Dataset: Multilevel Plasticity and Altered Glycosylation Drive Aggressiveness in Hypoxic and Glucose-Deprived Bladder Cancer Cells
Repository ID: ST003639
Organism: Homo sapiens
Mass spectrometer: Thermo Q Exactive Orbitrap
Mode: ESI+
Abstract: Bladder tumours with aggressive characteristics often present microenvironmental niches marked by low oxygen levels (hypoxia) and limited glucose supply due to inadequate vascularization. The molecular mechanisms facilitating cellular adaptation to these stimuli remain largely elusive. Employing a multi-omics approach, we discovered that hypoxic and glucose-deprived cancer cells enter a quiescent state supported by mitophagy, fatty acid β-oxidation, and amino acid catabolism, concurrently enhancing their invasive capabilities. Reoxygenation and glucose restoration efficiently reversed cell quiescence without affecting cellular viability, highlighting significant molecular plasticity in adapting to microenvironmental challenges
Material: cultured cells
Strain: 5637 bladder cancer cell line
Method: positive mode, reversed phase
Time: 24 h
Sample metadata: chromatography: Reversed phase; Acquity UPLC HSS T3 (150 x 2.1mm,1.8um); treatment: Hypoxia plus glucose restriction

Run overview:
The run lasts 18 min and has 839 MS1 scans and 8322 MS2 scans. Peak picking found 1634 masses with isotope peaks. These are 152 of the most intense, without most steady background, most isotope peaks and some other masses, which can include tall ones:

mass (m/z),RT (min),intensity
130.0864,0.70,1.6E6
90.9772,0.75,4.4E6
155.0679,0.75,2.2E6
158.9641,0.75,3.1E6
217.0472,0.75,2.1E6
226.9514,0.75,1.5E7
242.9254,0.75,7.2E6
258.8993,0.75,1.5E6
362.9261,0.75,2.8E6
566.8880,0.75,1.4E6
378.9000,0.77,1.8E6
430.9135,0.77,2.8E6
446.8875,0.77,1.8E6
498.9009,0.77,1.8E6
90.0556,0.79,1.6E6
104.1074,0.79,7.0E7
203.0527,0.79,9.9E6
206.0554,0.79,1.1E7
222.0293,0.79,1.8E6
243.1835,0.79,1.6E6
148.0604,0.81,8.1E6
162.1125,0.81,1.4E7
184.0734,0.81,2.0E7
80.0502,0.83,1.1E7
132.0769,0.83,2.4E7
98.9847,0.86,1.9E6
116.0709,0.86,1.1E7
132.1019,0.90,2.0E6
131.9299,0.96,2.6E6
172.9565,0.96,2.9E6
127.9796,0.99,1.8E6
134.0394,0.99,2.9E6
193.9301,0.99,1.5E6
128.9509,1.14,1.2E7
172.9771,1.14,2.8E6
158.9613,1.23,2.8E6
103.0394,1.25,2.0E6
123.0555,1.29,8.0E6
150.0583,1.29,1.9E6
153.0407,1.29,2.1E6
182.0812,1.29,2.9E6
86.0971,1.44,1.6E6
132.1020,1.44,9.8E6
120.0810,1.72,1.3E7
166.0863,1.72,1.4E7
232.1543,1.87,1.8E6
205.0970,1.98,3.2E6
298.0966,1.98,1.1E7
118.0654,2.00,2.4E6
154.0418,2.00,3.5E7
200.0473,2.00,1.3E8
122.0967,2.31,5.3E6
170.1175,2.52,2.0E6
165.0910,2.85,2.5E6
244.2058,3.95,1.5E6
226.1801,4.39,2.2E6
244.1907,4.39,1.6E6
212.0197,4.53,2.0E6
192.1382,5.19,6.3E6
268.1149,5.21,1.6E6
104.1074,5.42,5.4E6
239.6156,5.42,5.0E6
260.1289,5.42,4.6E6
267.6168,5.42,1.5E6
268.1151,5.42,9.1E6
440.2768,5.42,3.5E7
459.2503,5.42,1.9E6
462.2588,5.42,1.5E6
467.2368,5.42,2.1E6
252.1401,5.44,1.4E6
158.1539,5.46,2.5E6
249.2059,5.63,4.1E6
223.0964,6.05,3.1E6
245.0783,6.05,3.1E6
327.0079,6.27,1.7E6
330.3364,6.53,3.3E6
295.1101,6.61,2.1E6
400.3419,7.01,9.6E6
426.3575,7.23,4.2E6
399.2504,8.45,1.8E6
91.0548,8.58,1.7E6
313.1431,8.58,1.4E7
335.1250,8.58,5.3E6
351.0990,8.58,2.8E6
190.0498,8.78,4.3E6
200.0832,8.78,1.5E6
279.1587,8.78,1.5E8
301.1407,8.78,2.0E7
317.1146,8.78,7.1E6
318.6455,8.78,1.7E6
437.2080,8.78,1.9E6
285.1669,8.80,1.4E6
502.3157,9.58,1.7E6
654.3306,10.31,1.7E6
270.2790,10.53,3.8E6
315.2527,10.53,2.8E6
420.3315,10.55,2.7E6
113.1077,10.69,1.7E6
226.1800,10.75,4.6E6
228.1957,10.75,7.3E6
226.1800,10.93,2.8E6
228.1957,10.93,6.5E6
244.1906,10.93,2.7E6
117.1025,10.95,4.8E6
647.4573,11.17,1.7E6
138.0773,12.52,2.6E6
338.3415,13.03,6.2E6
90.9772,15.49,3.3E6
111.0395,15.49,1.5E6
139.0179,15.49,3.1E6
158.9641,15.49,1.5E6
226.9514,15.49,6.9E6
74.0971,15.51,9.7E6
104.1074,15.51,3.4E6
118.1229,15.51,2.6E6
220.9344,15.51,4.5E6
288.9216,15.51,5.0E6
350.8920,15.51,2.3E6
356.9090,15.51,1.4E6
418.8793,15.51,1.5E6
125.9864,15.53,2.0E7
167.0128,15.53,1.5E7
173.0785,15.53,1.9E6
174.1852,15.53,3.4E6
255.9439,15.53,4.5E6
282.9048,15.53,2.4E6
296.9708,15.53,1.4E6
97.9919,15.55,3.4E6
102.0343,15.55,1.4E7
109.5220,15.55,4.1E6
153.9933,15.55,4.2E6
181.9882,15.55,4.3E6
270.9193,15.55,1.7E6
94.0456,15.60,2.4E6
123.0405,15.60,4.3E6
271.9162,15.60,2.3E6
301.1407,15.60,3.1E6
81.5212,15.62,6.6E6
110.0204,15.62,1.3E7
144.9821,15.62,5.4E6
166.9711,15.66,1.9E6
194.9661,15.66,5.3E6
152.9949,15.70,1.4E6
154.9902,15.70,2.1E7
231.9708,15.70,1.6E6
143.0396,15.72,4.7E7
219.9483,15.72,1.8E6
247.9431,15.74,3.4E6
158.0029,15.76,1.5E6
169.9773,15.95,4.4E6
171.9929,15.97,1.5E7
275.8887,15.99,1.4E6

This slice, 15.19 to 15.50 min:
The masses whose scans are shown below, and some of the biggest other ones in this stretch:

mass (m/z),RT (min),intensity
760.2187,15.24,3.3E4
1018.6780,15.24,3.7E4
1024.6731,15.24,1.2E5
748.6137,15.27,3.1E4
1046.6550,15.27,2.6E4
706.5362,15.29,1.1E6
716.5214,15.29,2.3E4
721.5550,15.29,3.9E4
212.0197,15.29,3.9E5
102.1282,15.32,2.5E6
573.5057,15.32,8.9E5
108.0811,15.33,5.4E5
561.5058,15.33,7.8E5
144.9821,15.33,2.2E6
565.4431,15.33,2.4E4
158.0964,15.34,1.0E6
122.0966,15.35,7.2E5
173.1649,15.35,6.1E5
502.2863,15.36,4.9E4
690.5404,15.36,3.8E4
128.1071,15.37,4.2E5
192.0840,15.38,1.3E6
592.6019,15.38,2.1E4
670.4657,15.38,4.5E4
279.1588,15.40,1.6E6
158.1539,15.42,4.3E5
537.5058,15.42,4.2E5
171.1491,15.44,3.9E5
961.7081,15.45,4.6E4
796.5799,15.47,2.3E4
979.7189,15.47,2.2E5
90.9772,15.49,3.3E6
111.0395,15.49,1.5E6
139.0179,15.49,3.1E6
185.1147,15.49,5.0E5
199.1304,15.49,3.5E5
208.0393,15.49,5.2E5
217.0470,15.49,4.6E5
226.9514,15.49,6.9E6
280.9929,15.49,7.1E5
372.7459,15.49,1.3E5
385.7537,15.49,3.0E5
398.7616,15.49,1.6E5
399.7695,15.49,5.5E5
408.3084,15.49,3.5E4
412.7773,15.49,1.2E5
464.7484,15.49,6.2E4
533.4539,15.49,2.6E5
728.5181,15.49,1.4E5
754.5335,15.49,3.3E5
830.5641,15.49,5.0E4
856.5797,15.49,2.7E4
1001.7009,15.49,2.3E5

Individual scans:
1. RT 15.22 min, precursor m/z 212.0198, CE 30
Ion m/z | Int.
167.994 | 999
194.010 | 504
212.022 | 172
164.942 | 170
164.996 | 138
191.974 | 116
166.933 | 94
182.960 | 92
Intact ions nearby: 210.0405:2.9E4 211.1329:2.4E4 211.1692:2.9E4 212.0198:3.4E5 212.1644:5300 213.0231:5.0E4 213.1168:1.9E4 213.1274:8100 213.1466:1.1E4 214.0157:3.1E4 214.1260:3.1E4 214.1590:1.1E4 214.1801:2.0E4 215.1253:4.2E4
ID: Ion C9H10NOS2+, likely [M+H]+ of C9H9NOS2; structure open. A better scan would help confirm this. Estimated probability 0.90.
Structure candidates for C9H9NOS2 [M+H]+, most likely first: 2-(1,3-benzothiazol-2-ylsulfanyl)ethanol, OCCSc1nc2ccccc2s1: 0.43; 1-(1,3-benzothiazol-2-ylsulfanyl)ethanol, CC(O)Sc1nc2ccccc2s1: 0.05; something else: 0.52
Assigned peaks: 167.994 C7H6NS2+; 194.010 C9H8NS2+; 212.022 precursor

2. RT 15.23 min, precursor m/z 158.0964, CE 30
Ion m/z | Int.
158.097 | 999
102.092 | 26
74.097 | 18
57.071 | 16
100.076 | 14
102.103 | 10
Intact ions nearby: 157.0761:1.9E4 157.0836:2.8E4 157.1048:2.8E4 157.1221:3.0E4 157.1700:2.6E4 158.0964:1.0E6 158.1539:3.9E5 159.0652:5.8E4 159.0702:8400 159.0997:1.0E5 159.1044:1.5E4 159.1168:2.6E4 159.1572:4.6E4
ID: Tentative composition C11H12N+. A better scan would help confirm this.

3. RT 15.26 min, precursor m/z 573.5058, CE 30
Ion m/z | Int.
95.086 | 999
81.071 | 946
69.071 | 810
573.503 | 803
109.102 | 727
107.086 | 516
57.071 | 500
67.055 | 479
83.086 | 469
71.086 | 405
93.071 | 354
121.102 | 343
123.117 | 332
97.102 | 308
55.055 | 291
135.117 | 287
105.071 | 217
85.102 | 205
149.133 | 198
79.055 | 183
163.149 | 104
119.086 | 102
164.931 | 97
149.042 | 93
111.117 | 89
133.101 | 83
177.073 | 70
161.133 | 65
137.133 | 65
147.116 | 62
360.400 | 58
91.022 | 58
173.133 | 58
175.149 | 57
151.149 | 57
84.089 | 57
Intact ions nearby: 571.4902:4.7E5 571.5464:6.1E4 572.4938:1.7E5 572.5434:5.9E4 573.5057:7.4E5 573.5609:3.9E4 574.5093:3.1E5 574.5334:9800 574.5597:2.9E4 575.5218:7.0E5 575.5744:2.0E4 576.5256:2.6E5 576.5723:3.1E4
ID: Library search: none. Tentative formulas, best first: C38H69OS+, score 0.74. Top candidate: [M+H]+ of C38H68OS. Assuming C38H69OS+: fragment formulas: 177.073 C11H13S+, 175.149 C13H19+, 173.133 C13H17+, 163.149 C12H19+, 161.133 C12H17+, 151.149 C11H19+, 149.133 C11H17+, 149.042 C9H9S+, 137.133 C10H17+, 135.117 C10H15+, 133.101 C10H13+, 123.117 C9H15+, 121.102 C9H13+, 119.086 C9H11+, 111.117 C8H15+, 109.102 C8H13+, 107.086 C8H11+, 105.071 C8H9+, 97.102 C7H13+, 95.086 C7H11+, 93.071 C7H9+, 91.022 C3H7OS+, 85.102 C6H13+, 83.086 C6H11+, 81.071 C6H9+, 79.055 C6H7+, 71.086 C5H11+, 69.071 C5H9+, 67.055 C5H7+, 57.071 C4H9+, 55.055 C4H7+.

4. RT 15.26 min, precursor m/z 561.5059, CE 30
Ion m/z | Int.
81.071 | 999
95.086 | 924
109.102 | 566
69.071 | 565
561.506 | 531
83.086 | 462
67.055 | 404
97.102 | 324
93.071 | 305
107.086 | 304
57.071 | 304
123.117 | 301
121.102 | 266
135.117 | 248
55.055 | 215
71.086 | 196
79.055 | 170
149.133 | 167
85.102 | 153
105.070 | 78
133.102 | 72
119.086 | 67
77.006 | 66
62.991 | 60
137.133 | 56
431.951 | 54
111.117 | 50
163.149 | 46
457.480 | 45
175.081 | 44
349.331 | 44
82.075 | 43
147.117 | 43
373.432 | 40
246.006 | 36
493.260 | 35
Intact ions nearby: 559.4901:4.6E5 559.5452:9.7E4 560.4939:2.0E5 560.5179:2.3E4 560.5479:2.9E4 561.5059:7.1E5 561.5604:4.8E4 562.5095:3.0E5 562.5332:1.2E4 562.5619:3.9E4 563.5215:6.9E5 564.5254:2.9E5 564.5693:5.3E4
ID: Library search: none. Tentative formulas, best first: C37H69OS+, score 0.42. Low-mass fragments fit 149.133 C11H17+, 137.133 C10H17+, 135.117 C10H15+, 133.102 C10H13+, 123.117 C9H15+, 121.102 C9H13+, 119.086 C9H11+, 109.102 C8H13+, 107.086 C8H11+, 105.070 C8H9+, 97.102 C7H13+, 95.086 C7H11+, 93.071 C7H9+, 85.102 C6H13+, 83.086 C6H11+, 81.071 C6H9+, 79.055 C6H7+, 71.086 C5H11+, 69.071 C5H9+, 67.055 C5H7+, 57.071 C4H9+, 55.055 C4H7+.

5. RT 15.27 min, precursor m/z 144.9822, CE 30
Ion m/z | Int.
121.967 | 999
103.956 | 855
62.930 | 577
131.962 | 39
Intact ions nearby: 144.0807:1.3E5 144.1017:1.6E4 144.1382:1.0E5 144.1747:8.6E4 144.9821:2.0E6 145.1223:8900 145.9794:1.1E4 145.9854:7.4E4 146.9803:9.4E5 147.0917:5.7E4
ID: Likely inorganic or metal-containing ion. Estimated probability 0.80.

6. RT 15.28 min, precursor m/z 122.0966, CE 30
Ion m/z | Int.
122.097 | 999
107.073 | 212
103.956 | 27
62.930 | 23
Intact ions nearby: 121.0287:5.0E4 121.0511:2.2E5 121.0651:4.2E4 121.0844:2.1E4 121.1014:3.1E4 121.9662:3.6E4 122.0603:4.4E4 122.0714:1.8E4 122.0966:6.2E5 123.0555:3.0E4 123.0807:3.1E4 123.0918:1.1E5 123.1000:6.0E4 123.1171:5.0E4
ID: Ion C8H12N+, likely [M+H]+ of C8H11N; structure open. Estimated probability 0.77.
Structure candidates for C8H11N [M+H]+, most likely first: N,N-Dimethylaniline, CN(C)c1ccccc1: 0.39; 2,4-Dimethylaniline, Cc1ccc(N)c(C)c1: 0.15; 3,4-Dimethylaniline, Cc1ccc(N)cc1C: 0.10; something else: 0.36
Assigned peaks: 107.073 C7H9N+•; 122.097 precursor

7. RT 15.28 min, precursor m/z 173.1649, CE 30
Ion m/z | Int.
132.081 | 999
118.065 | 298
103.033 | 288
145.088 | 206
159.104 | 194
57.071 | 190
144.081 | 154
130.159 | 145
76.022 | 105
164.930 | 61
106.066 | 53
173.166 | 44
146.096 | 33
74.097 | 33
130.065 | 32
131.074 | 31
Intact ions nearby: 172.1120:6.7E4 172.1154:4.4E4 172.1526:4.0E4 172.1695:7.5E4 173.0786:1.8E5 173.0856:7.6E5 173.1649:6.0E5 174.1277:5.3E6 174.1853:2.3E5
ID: Tentative composition C9H21N2O+. The call may need more than this one scan. Some main peaks are unassigned, so the spectrum may be mixed. The spectrum may be mixed.

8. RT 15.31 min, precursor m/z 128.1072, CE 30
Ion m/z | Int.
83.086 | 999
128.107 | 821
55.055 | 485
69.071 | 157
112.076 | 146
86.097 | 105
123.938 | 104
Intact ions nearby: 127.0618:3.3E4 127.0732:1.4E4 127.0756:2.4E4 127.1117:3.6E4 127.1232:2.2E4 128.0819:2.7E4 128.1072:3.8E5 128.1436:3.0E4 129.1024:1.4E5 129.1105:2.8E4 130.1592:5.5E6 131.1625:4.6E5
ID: Tentatively N-Cyclohexylformamide, O=CNC1CCCCC1 (C7H13NO, [M+H]+). Estimated probability 0.54.
Structure candidates for C7H13NO [M+H]+, most likely first: N-Cyclohexylformamide, O=CNC1CCCCC1: 0.54; Cyclohexanecarboxamide, NC(=O)C1CCCCC1: 0.04; something else: 0.42
Assigned peaks: 55.055 C4H7+; 69.071 C5H9+; 83.086 C6H11+; 86.097 C5H12N+; 112.076 C6H10NO+; 128.107 precursor

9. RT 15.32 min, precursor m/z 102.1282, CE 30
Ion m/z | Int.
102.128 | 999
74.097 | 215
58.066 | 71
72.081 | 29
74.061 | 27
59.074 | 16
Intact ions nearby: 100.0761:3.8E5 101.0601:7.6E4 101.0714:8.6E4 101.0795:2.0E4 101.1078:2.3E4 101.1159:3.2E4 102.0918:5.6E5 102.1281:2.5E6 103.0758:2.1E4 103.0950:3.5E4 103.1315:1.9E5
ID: Likely Triethylamine, CCN(CC)CC (C6H15N, [M+H]+). Estimated probability 0.76. Class: Organonitrogen compounds.
Structure candidates for C6H15N [M+H]+, most likely first: Triethylamine, CCN(CC)CC: 0.76; something else: 0.24
Assigned peaks: 58.066 C3H8N+; 72.081 C4H10N+; 74.097 C4H12N+; 102.128 precursor

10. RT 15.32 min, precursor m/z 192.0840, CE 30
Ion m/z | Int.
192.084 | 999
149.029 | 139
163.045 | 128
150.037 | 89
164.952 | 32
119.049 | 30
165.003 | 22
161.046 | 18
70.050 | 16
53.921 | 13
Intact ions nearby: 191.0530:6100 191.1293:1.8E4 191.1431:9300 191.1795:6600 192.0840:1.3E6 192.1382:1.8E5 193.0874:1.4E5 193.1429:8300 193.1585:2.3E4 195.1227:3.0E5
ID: Tentative composition C11H14NS+. The call may need more than this one scan. Estimated probability 0.84.
Assigned peaks: 149.029 C8H7NS+•; 150.037 C8H8NS+; 163.045 C9H9NS+•; 192.084 precursor

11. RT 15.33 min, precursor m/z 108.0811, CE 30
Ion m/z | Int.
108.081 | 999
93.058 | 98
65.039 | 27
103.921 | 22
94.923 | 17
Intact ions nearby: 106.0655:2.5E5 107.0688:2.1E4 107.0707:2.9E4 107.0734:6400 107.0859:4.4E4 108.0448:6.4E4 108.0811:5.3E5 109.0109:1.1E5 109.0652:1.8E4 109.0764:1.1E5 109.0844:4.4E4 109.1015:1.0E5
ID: Tentative composition C7H10N+. Estimated probability 0.52.
Structure candidates for C7H9N [M+H]+, most likely first: 4-Methylaniline, Cc1ccc(N)cc1: 0.39; N-Methylaniline, CNc1ccccc1: 0.04; something else: 0.57
Assigned peaks: 65.039 C5H5+; 93.058 C6H7N+•; 108.081 precursor

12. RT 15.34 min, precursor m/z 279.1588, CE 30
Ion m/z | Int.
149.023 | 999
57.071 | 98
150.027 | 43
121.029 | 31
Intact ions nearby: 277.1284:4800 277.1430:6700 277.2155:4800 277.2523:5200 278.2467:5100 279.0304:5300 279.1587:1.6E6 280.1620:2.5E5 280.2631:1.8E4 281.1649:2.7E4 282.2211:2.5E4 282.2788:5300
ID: [M+H]+ of C16H22O4; a weak lead is Dibutyl phthalate, CCCCOC(=O)c1ccccc1C(=O)OCCCC or something close to it. Estimated probability 0.68. Class: Benzene and substituted derivatives.
Assigned peaks: 57.071 C4H9+; 149.023 C8H5O3+

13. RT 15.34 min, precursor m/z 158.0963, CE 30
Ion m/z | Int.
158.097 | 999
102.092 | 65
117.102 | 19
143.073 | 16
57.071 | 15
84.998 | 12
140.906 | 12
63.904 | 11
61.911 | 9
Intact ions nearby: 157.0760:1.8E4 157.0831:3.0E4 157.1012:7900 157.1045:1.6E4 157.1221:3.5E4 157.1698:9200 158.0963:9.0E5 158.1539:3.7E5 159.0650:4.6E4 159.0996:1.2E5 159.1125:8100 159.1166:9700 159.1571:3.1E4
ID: Tentative composition C11H12N+. Possibly formed in the source.

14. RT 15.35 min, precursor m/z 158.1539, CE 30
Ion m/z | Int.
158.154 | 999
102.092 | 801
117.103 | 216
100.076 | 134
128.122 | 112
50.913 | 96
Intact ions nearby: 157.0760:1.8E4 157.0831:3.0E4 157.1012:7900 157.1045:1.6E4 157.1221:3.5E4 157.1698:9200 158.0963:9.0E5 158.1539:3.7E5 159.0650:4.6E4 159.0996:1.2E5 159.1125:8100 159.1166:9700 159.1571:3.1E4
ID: Ion C9H20NO+, likely [M+H]+ of C9H19NO; structure open. Estimated probability 0.73. The spectrum may be mixed.
Assigned peaks: 100.076 C5H10NO+; 102.092 C5H12NO+; 158.154 precursor

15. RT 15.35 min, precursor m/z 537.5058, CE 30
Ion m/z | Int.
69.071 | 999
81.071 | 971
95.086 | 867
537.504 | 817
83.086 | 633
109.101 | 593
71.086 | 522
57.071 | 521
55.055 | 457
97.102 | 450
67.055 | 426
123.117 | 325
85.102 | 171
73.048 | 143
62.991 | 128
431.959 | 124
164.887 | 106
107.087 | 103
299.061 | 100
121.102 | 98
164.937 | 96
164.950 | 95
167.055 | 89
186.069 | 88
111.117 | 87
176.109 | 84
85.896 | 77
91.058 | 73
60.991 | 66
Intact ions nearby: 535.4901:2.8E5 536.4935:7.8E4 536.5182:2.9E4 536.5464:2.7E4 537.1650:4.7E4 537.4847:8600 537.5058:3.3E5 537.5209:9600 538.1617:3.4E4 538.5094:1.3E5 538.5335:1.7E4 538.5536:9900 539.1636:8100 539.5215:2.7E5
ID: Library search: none. Tentative formulas, best first: C35H69OS+, score 0.45. Low-mass fragments fit 123.117 C9H15+, 121.102 C9H13+, 111.117 C8H15+, 109.101 C8H13+, 107.087 C8H11+, 97.102 C7H13+, 95.086 C7H11+, 85.102 C6H13+, 83.086 C6H11+, 81.071 C6H9+, 71.086 C5H11+, 69.071 C5H9+, 67.055 C5H7+, 57.071 C4H9+, 55.055 C4H7+.

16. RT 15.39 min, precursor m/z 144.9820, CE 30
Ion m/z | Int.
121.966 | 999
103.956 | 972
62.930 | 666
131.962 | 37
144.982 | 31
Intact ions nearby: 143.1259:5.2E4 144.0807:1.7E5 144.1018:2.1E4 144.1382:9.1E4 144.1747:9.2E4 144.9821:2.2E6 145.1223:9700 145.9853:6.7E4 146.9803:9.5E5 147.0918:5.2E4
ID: Likely inorganic or metal-containing ion. Estimated probability 0.80.

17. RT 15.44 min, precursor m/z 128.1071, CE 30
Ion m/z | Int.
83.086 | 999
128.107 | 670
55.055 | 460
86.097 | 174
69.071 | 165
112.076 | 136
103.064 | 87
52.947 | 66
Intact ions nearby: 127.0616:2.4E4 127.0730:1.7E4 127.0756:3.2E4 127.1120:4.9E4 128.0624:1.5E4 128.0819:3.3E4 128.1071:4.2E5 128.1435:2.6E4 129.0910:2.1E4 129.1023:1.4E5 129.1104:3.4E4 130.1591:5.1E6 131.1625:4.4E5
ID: Composition C7H14NO+; not identified further. Estimated probability 1.00.
Assigned peaks: 55.055 C4H7+; 69.071 C5H9+; 83.086 C6H11+; 86.097 C5H12N+; 112.076 C6H10NO+; 128.107 precursor

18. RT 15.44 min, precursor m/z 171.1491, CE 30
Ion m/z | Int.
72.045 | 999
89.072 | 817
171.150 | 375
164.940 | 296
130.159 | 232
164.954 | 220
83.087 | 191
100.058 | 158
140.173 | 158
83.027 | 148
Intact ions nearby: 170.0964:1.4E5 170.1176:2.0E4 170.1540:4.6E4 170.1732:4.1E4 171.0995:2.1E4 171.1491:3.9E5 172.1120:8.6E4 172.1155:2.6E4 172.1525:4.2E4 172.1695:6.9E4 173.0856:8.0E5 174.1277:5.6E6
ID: Ion C9H19N2O+, likely [M+H]+ of C9H18N2O; structure open. Estimated probability 0.90.
Structure candidates for C9H18N2O [M+H]+, most likely first: 3-Cyclohexyl-1,1-dimethylurea, CN(C)C(=O)NC1CCCCC1: 0.25; something else: 0.75
Assigned peaks: 72.045 C3H6NO+; 83.087 C6H11+; 89.072 C3H9N2O+; 171.150 precursor

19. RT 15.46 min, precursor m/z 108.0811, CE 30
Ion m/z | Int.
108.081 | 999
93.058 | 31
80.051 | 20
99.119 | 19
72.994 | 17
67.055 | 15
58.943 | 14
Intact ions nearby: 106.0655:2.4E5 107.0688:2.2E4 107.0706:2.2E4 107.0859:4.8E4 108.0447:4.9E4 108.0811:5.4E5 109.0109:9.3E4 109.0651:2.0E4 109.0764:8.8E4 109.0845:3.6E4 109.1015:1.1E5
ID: Composition C7H10N+; not identified further. Estimated probability 0.99.
Assigned peaks: 67.055 C5H7+; 80.051 C5H6N+; 93.058 C6H7N+•; 108.081 precursor

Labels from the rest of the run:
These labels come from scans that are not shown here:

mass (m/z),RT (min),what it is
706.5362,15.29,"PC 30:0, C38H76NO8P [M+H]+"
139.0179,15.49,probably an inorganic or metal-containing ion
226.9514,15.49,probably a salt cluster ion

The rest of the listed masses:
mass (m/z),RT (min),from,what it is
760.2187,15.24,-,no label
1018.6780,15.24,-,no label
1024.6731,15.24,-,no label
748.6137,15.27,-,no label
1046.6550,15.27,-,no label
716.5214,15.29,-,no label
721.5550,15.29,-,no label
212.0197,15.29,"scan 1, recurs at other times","probably C9H9NOS2 [M+H]+ (perhaps background, or a peak's tail)"
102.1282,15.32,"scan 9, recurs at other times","likely Triethylamine, C6H15N [M+H]+, usually a lab contaminant (perhaps background, or a peak's tail)"
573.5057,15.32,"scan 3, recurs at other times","no label (perhaps background, or a peak's tail)"
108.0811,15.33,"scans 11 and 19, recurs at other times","tentatively C7H10N+ (perhaps background, or a peak's tail)"
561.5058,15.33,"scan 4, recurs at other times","no label (perhaps background, or a peak's tail)"
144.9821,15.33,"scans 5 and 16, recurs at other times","probably an inorganic or metal-containing ion (perhaps background, or a peak's tail)"
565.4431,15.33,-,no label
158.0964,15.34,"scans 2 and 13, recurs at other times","tentatively C11H12N+ (perhaps background, or a peak's tail)"
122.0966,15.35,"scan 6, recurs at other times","probably C8H11N [M+H]+ (perhaps background, or a peak's tail)"
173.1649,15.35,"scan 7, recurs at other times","tentatively C9H21N2O+ (the spectrum may be mixed) (perhaps background, or a peak's tail)"
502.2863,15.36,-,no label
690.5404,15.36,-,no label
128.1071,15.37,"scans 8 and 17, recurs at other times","tentatively N-Cyclohexylformamide, C7H13NO [M+H]+ (perhaps background, or a peak's tail)"
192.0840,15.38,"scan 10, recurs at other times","tentatively C11H14NS+ (perhaps background, or a peak's tail)"
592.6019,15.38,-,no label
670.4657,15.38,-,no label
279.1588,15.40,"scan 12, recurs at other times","tentatively Dibutyl phthalate or an isomer, C16H22O4 [M+H]+, usually a lab contaminant (perhaps background, or a peak's tail)"
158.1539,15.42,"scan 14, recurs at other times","probably C9H19NO [M+H]+ (the spectrum may be mixed) (perhaps background, or a peak's tail)"
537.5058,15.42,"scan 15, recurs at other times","no label (perhaps background, or a peak's tail)"
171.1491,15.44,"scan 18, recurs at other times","probably C9H18N2O [M+H]+ (perhaps background, or a peak's tail)"
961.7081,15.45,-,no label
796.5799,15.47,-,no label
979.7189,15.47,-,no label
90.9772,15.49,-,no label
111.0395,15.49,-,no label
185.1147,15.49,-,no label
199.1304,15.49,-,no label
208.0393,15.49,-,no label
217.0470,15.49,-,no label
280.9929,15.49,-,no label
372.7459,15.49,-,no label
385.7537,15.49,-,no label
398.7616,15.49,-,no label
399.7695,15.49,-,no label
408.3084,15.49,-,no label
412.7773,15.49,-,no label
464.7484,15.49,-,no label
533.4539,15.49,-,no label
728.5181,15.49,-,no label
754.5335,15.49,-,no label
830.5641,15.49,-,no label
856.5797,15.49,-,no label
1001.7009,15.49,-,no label